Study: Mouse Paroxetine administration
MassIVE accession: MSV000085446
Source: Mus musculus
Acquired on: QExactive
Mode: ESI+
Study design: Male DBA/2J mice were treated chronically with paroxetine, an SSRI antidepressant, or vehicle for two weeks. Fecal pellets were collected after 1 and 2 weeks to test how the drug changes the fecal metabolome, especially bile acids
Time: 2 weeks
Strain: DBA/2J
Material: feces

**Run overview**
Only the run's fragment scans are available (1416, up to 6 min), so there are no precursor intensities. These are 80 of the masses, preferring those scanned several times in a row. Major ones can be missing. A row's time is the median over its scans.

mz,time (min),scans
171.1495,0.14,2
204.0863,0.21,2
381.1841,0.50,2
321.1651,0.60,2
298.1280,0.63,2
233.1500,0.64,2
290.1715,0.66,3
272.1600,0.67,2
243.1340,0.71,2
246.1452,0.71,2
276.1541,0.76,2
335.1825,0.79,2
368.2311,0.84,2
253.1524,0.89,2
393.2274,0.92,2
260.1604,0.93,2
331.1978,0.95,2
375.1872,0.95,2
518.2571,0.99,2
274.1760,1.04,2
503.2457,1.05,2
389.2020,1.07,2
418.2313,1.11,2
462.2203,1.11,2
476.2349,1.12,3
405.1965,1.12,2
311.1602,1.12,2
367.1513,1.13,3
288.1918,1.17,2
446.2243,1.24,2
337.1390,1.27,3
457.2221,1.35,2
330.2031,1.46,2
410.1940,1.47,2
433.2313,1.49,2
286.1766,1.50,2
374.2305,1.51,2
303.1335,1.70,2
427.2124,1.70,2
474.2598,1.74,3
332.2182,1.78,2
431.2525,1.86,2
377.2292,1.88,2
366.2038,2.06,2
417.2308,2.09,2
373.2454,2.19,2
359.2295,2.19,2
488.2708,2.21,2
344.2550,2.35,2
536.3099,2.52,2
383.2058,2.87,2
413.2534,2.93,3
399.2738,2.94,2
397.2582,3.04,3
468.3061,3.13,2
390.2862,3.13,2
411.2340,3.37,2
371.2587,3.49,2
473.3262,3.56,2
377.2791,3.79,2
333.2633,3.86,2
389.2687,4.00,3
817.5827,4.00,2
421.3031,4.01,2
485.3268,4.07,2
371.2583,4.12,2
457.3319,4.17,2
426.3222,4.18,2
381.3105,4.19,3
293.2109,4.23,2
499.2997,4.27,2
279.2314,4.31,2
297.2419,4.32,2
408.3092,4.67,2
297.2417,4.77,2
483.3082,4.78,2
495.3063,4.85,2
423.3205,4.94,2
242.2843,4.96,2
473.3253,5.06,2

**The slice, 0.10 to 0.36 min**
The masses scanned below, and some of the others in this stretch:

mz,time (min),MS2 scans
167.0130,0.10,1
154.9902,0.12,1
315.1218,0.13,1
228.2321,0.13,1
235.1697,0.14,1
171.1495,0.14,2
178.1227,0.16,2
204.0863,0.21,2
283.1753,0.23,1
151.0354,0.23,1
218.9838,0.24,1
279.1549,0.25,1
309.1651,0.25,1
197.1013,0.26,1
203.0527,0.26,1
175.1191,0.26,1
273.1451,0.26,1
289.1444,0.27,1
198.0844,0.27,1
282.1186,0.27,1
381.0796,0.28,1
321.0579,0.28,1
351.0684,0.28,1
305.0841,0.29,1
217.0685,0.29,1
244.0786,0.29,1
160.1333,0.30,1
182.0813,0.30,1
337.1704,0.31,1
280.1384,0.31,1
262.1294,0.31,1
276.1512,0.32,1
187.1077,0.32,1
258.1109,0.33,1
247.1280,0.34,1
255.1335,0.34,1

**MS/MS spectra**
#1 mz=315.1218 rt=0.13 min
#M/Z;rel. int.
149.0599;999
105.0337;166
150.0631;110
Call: Likely Diethylene glycol dibenzoate, O=C(OCCOCCOC(=O)c1ccccc1)c1ccccc1 or a close isomer (C18H18O5, [M+H]+). Confidence 0.89.
Peak formulas, by exact mass: m/z 105.0337 C7H5O+ | m/z 149.0599 C9H9O2+ (C9H10O3 lost)
Chance of each structure for C18H18O5 [M+H]+: 0.42 Diethylene glycol dibenzoate, O=C(OCCOCCOC(=O)c1ccccc1)c1ccccc1 | 0.58 none of these

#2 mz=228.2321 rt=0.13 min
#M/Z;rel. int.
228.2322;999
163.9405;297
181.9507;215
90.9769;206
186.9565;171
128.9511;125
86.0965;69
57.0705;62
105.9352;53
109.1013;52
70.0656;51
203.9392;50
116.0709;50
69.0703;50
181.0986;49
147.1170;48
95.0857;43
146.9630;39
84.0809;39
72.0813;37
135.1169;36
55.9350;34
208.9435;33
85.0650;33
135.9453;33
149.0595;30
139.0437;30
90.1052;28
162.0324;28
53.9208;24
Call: Reads as inorganic or metal-containing ion. Confidence 0.80.

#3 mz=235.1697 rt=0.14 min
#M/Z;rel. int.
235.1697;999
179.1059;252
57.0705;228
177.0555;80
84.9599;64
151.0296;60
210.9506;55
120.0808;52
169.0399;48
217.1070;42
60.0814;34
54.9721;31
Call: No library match. No formula scored well. Fragments with one fitting formula: 60.0814 C3H10N+, 57.0705 C4H9+.

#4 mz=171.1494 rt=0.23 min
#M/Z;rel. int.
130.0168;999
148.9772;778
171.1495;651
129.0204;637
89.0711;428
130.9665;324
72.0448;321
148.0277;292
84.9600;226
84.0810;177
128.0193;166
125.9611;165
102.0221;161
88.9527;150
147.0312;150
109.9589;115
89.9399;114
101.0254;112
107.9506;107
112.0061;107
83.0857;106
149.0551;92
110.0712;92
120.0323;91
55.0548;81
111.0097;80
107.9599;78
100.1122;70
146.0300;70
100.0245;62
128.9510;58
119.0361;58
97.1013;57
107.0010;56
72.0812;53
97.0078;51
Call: Best ion formula, uncertain: C9H19N2O+. A better scan would help confirm this. Some main peaks are unassigned, so the spectrum may be mixed.

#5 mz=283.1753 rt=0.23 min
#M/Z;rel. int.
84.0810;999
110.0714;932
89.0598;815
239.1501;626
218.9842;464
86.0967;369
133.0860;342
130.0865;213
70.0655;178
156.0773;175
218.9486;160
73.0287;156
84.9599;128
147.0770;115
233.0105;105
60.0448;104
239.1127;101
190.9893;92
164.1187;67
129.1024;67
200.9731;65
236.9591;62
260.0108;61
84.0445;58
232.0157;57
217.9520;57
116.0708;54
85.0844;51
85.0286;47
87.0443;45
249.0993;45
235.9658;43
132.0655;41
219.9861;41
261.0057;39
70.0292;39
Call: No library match. No formula scored well. Fragments with one fitting formula: 116.0708 C5H10NO2+, 89.0598 C4H9O2+, 86.0967 C5H12N+, 84.0810 C5H10N+, 84.0445 C4H6NO+, 73.0287 C3H5O2+, 70.0655 C4H8N+, 60.0448 C2H6NO+. Possible markers: 89.0598 (polyethylene glycol unit), 86.0967 (leucine or isoleucine immonium), 84.0810 (lysine or pipecolate immonium).

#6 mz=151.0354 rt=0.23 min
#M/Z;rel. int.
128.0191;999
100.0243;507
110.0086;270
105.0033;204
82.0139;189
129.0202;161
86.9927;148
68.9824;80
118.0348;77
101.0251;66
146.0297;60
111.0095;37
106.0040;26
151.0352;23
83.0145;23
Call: Reads as magnesium adduct ion (MgC5H7N2O2+). Confidence 0.79.

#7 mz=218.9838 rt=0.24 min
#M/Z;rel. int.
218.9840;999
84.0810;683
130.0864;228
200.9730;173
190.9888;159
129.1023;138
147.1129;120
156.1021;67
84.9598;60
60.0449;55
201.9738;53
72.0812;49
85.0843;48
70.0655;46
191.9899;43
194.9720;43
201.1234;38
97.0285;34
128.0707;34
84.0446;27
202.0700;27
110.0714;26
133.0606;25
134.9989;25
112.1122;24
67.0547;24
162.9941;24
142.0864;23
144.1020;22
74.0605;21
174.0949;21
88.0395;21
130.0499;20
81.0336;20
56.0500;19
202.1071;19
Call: Best ion formula, uncertain: C7H4N2NaO3S+. This spectrum alone may not be enough to confirm it.

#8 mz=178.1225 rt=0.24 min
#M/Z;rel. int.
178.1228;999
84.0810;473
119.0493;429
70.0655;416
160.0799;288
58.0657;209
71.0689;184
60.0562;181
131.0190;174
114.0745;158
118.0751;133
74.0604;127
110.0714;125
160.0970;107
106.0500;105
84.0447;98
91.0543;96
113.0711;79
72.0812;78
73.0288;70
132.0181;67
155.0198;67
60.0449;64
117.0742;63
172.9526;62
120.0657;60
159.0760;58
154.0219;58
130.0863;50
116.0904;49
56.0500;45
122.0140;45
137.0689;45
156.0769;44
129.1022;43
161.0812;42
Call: Best ion formula, uncertain: C11H16NO+. Confidence 0.51.
Peak formulas, by exact mass: m/z 56.0500 C3H6N+ (C8H10O lost) | m/z 58.0657 C3H8N+ (C8H8O lost) | m/z 60.0449 C2H6NO+ (C9H10 lost) | m/z 70.0655 C4H8N+ (C7H8O lost) | m/z 72.0812 C4H10N+ (C7H6O lost) | m/z 74.0604 C3H8NO+ (C8H8 lost) | m/z 84.0447 C4H6NO+ (C7H10 lost) | m/z 84.0810 C5H10N+ (C6H6O lost) | m/z 91.0543 C7H7+ (C4H9NO lost) | m/z 119.0493 C8H7O+ (C3H9N lost) | m/z 178.1228 C11H16NO+ precursor
Chance of each structure for C11H16NO [M]+: 0.14 trimethyl-(4-methylbenzoyl)azanium, Cc1ccc(C(=O)[N+](C)(C)C)cc1 | 0.06 (2-formylphenyl)methyl-trimethylazanium, C[N+](C)(C)Cc1ccccc1C=O | 0.80 none of these

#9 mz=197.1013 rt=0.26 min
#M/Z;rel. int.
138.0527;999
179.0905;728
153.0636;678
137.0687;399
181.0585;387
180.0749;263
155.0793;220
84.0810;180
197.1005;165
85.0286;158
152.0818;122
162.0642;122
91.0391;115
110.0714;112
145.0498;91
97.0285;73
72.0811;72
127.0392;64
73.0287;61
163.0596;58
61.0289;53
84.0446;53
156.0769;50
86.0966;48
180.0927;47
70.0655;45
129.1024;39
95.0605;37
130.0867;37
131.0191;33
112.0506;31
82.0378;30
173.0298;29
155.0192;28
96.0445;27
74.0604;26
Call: Likely Arginine, NC(N)=NCCCC(N)C(=O)O (C6H14N4O2, [M+Na]+). Confidence 0.88. Likely class: Carboxylic acids and derivatives.
Peak formulas, by exact mass: m/z 61.0289 C2H5O2+ (C4H9N4Na lost) | m/z 70.0655 C4H8N+ (C2H6N3NaO2 lost) | m/z 72.0811 C4H10N+ (C2H4N3NaO2 lost) | m/z 73.0287 C3H5O2+ (C3H9N4Na lost) | m/z 84.0446 C4H6NO+ (C2H8N3NaO lost) | m/z 84.0810 C5H10N+ (CH4N3NaO2 lost) | m/z 85.0286 C4H5O2+ (C2H9N4Na lost) | m/z 86.0966 C5H12N+ (CH2N3NaO2 lost) | m/z 110.0714 C5H8N3+ | m/z 137.0687 C5H10N2NaO+ (CH4N2O lost) | m/z 138.0527 C5H9NNaO2+ (CH5N3 lost) | m/z 153.0636 C5H10N2NaO2+ (CH4N2 lost) | m/z 155.0793 C5H12N2NaO2+ (CH2N2 lost) | m/z 156.0769 C6H10N3O2+ | m/z 179.0905 C6H12N4NaO+ (H2O lost) | m/z 180.0749 C6H11N3NaO2+ (NH3 lost) | m/z 197.1005 C6H14N4NaO2+ precursor
Chance of each structure for C6H14N4O2 [M+Na]+: 0.88 Arginine, NC(N)=NCCCC(N)C(=O)O | 0.12 none of these

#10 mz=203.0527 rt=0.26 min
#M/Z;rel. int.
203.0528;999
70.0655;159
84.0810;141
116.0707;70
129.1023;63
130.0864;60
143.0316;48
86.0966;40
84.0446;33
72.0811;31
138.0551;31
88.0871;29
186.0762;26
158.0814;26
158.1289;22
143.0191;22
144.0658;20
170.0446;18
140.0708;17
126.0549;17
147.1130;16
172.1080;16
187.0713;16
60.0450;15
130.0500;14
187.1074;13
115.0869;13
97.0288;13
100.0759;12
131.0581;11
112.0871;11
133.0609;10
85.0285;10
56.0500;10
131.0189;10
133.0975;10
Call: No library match. No formula scored well. Neutral losses: C2H4O2 to 143.0316. Fragments with one fitting formula: 130.0500 C5H8NO3+, 84.0446 C4H6NO+, 60.0450 C2H6NO+, 56.0500 C3H6N+. Possible markers: 84.0446 (glutamate or glutamine fragment).

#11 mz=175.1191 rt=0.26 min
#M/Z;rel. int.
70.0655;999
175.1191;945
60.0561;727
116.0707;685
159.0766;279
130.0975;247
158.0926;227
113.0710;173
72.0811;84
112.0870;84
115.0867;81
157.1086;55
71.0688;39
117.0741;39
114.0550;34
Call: Comes out with scan 9, and together they fit one molecule, C6H14N4O2, as [M+Na]+ there and [M+H]+ here. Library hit: Arginine; C6H14N4O2; [M+H]+; O=C(O)C(N)CCCNC(=N)N. Belongs to Organic acids and derivatives / Carboxylic acids and derivatives.
Peak formulas, by exact mass: m/z 70.0655 C4H8N+ (C2H7N3O2 lost) | m/z 72.0811 C4H10N+ (C2H5N3O2 lost) | m/z 112.0870 C5H10N3+ (CH5NO2 lost) | m/z 113.0710 C5H9N2O+ (CH6N2O lost) | m/z 115.0867 C5H11N2O+ (CH4N2O lost) | m/z 116.0707 C5H10NO2+ (piece *CCCC(N)C(=O)O) | m/z 130.0975 C5H12N3O+ (CH3NO lost) | m/z 157.1086 C6H13N4O+ (H2O lost) | m/z 158.0926 C6H12N3O2+ (NH3 lost) | m/z 175.1191 C6H15N4O2+ precursor

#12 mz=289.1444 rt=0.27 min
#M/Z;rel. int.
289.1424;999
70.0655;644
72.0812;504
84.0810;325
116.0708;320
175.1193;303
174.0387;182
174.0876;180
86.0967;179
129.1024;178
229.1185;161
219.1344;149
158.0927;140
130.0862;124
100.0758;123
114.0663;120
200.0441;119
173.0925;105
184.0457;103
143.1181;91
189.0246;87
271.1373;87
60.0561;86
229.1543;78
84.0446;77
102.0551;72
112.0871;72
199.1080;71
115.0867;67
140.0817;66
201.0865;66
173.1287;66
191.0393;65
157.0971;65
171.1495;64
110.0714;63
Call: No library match. No formula scored well. Fragments with one fitting formula: 116.0708 C5H10NO2+, 115.0867 C5H11N2O+, 102.0551 C4H8NO2+, 86.0967 C5H12N+, 84.0810 C5H10N+, 84.0446 C4H6NO+, 72.0812 C4H10N+, 70.0655 C4H8N+. Possible markers: 86.0967 (leucine or isoleucine immonium), 84.0810 (lysine or pipecolate immonium), 70.0655 (proline immonium).

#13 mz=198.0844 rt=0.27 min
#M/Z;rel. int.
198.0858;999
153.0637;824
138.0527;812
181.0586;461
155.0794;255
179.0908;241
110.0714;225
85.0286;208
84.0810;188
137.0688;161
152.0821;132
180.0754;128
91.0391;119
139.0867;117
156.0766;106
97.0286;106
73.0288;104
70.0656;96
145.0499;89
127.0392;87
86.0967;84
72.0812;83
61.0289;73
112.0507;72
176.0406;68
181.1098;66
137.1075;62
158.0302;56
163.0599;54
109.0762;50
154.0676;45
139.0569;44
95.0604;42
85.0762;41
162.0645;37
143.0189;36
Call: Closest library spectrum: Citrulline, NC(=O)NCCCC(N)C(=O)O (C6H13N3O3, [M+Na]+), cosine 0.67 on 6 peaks; too weak to name it. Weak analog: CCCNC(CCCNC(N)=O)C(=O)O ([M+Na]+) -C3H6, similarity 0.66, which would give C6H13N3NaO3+. Ranked ion formulas (unconfirmed): C6H13N3NaO3+ 0.50. The first would be C6H13N3O3 as [M+Na]+. Under C6H13N3NaO3+: assigned ions: 181.0586 C6H10N2NaO3+, 180.0754 C6H11N3NaO2+, 156.0766 C6H10N3O2+, 155.0794 C5H12N2NaO2+, 153.0637 C5H10N2NaO2+, 138.0527 C5H9NNaO2+, 137.0688 C5H10N2NaO+, 112.0507 C4H6N3O+, 110.0714 C5H8N3+, 109.0762 C6H9N2+, 97.0286 C5H5O2+, 95.0604 C5H7N2+, 91.0391 C3H7O3+, 86.0967 C5H12N+, 85.0762 C4H9N2+, 85.0286 C4H5O2+, 84.0810 C5H10N+, 73.0288 C3H5O2+, 72.0812 C4H10N+, 70.0656 C4H8N+, 61.0289 C2H5O2+. Neutral losses: NH3 to 181.0586, HNCO to 155.0794, CH3NO to 153.0637.

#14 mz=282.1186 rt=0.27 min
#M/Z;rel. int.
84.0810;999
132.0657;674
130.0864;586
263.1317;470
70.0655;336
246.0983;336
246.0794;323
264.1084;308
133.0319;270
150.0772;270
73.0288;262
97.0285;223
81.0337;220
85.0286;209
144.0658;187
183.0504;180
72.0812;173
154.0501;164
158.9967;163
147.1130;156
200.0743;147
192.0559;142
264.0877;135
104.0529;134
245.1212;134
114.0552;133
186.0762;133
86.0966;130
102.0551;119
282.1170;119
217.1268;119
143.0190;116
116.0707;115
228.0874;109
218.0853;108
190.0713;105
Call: Best ion formula, uncertain: C10H20NO8+. Confidence 0.70.
Peak formulas, by exact mass: m/z 70.0655 C4H8N+ | m/z 72.0812 C4H10N+ | m/z 73.0288 C3H5O2+ | m/z 81.0337 C5H5O+ | m/z 84.0810 C5H10N+ (C5H10O8 lost) | m/z 85.0286 C4H5O2+ (C6H15NO6 lost) | m/z 86.0966 C5H12N+ (C5H8O8 lost) | m/z 97.0285 C5H5O2+ | m/z 102.0551 C4H8NO2+ (C6H12O6 lost) | m/z 114.0552 C5H8NO2+ (C5H12O6 lost) | m/z 116.0707 C5H10NO2+ (C5H10O6 lost) | m/z 130.0864 C6H12NO2+ (C4H8O6 lost) | m/z 132.0657 C5H10NO3+ (C5H10O5 lost) | m/z 144.0658 C6H10NO3+ (C4H10O5 lost) | m/z 150.0772 C5H12NO4+ (C5H8O4 lost) | m/z 154.0501 C7H8NO3+ | m/z 183.0504 C5H11O7+ (C5H9NO lost) | m/z 186.0762 C8H12NO4+ | m/z 190.0713 C7H12NO5+ (C3H8O3 lost) | m/z 228.0874 C10H14NO5+ (3 H2O lost) | m/z 246.0983 C10H16NO6+ (2 H2O lost) | m/z 264.1084 C10H18NO7+ (H2O lost) | m/z 282.1170 C10H20NO8+ precursor

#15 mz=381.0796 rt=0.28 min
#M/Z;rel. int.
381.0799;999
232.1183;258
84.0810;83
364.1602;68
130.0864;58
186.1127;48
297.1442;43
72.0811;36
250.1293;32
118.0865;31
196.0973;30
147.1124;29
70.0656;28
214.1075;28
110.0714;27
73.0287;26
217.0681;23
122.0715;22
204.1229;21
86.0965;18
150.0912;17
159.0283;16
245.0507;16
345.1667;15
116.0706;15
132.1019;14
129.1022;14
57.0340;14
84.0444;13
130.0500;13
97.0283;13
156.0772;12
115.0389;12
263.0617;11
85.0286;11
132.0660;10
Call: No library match. No formula scored well. Fragments with one fitting formula: 147.1124 C6H15N2O2+, 118.0865 C5H12NO2+, 116.0706 C5H10NO2+, 86.0965 C5H12N+, 84.0810 C5H10N+, 84.0444 C4H6NO+, 73.0287 C3H5O2+, 72.0811 C4H10N+, 70.0656 C4H8N+, 57.0340 C3H5O+. Possible markers: 84.0810 (lysine or pipecolate immonium).

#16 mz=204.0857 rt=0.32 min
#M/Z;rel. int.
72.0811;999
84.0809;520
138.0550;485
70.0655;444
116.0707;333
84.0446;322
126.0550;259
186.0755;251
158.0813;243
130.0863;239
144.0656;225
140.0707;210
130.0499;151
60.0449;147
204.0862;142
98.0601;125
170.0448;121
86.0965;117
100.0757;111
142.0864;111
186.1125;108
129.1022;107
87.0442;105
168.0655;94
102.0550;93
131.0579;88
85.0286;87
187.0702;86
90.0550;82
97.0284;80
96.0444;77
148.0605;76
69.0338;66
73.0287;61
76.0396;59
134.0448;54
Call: C8H14NO5+; most likely C8H13NO5 as [M+H]+. No structure assigned. Confidence 0.75. Likely class: Carboxylic acids and derivatives.
Peak formulas, by exact mass: m/z 60.0449 C2H6NO+ (C6H8O4 lost) | m/z 69.0338 C4H5O+ (C4H9NO4 lost) | m/z 70.0655 C4H8N+ (C4H6O5 lost) | m/z 72.0811 C4H10N+ (C4H4O5 lost) | m/z 73.0287 C3H5O2+ (C5H9NO3 lost) | m/z 76.0396 C2H6NO2+ (C6H8O3 lost) | m/z 84.0446 C4H6NO+ (C4H8O4 lost) | m/z 84.0809 C5H10N+ (C3H4O5 lost) | m/z 85.0286 C4H5O2+ (C4H9NO3 lost) | m/z 86.0965 C5H12N+ (C3H2O5 lost) | m/z 87.0442 C4H7O2+ (C4H7NO3 lost) | m/z 90.0550 C3H8NO2+ (C5H6O3 lost) | m/z 96.0444 C5H6NO+ (C3H8O4 lost) | m/z 97.0284 C5H5O2+ (C3H9NO3 lost) | m/z 98.0601 C5H8NO+ (C3H6O4 lost) | m/z 100.0757 C5H10NO+ (C3H4O4 lost) | m/z 102.0550 C4H8NO2+ (C4H6O3 lost) | m/z 116.0707 C5H10NO2+ (C3H4O3 lost) | m/z 126.0550 C6H8NO2+ (C2H6O3 lost) | m/z 130.0499 C5H8NO3+ (C3H6O2 lost) | m/z 130.0863 C6H12NO2+ (C2H2O3 lost) | m/z 134.0448 C4H8NO4+ (C4H6O lost) | m/z 138.0550 C7H8NO2+ | m/z 140.0707 C7H10NO2+ (CH2O2 + H2O lost) | m/z 142.0864 C7H12NO2+ (CH2O3 lost) | m/z 144.0656 C6H10NO3+ (C2H4O2 lost) | m/z 148.0605 C5H10NO4+ (C3H4O lost) | m/z 158.0813 C7H12NO3+ (CH2O2 lost) | m/z 168.0655 C8H10NO3+ (2 H2O lost) | m/z 170.0448 C7H8NO4+ | m/z 186.0755 C8H12NO4+ (H2O lost) | m/z 204.0862 C8H14NO5+ precursor

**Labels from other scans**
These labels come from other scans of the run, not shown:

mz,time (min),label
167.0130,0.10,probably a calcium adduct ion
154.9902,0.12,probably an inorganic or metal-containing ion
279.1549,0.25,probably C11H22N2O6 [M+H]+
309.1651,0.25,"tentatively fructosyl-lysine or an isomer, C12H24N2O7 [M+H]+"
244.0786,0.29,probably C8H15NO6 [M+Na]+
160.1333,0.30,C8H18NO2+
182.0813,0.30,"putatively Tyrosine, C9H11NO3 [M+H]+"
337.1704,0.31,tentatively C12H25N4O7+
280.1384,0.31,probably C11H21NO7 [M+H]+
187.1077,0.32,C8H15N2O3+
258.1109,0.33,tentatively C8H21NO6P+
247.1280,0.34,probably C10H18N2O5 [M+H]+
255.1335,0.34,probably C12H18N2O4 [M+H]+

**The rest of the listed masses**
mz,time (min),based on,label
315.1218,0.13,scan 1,"likely Diethylene glycol dibenzoate or an isomer, C18H18O5 [M+H]+, usually a lab contaminant"
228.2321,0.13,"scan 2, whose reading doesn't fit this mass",unknown
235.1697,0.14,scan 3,unknown
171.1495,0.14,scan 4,tentatively C9H19N2O+ (the spectrum may be mixed)
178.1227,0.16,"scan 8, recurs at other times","tentatively C11H16NO+ (perhaps background, or a peak's tail)"
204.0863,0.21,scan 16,probably C8H13NO5 [M+H]+
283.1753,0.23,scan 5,unknown
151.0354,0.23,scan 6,probably a magnesium adduct ion
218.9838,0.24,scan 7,tentatively C7H4N2NaO3S+
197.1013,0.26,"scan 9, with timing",probably [M+Na]+ of the molecule that gives 175.1191 (putatively Arginine)
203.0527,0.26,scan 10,unknown
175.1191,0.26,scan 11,"putatively Arginine, C6H14N4O2 [M+H]+"
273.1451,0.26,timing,probably [M+H-2H2O]+ of the molecule that gives 309.1651 (tentatively fructosyl-lysine or an isomer)
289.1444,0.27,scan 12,unknown
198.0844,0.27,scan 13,unknown
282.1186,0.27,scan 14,tentatively C10H20NO8+
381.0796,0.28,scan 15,unknown
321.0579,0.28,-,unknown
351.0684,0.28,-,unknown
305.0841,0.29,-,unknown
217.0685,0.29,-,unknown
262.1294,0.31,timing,probably [M+H-H2O]+ of the molecule that gives 280.1384 (C11H21NO7)
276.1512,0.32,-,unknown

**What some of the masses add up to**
- At 0.25 min, 2 masses probably come from one molecule, tentatively fructosyl-lysine or an isomer (C12H24N2O7): 309.1651 [M+H]+ and 273.1451 [M+H-2H2O]+.
- At 0.26 min, 2 masses probably come from one molecule, putatively Arginine (C6H14N4O2): 175.1191 [M+H]+ and 197.1013 [M+Na]+.
- At 0.31 min, 2 masses probably come from one molecule, C11H21NO7: 280.1384 [M+H]+ and 262.1294 [M+H-H2O]+.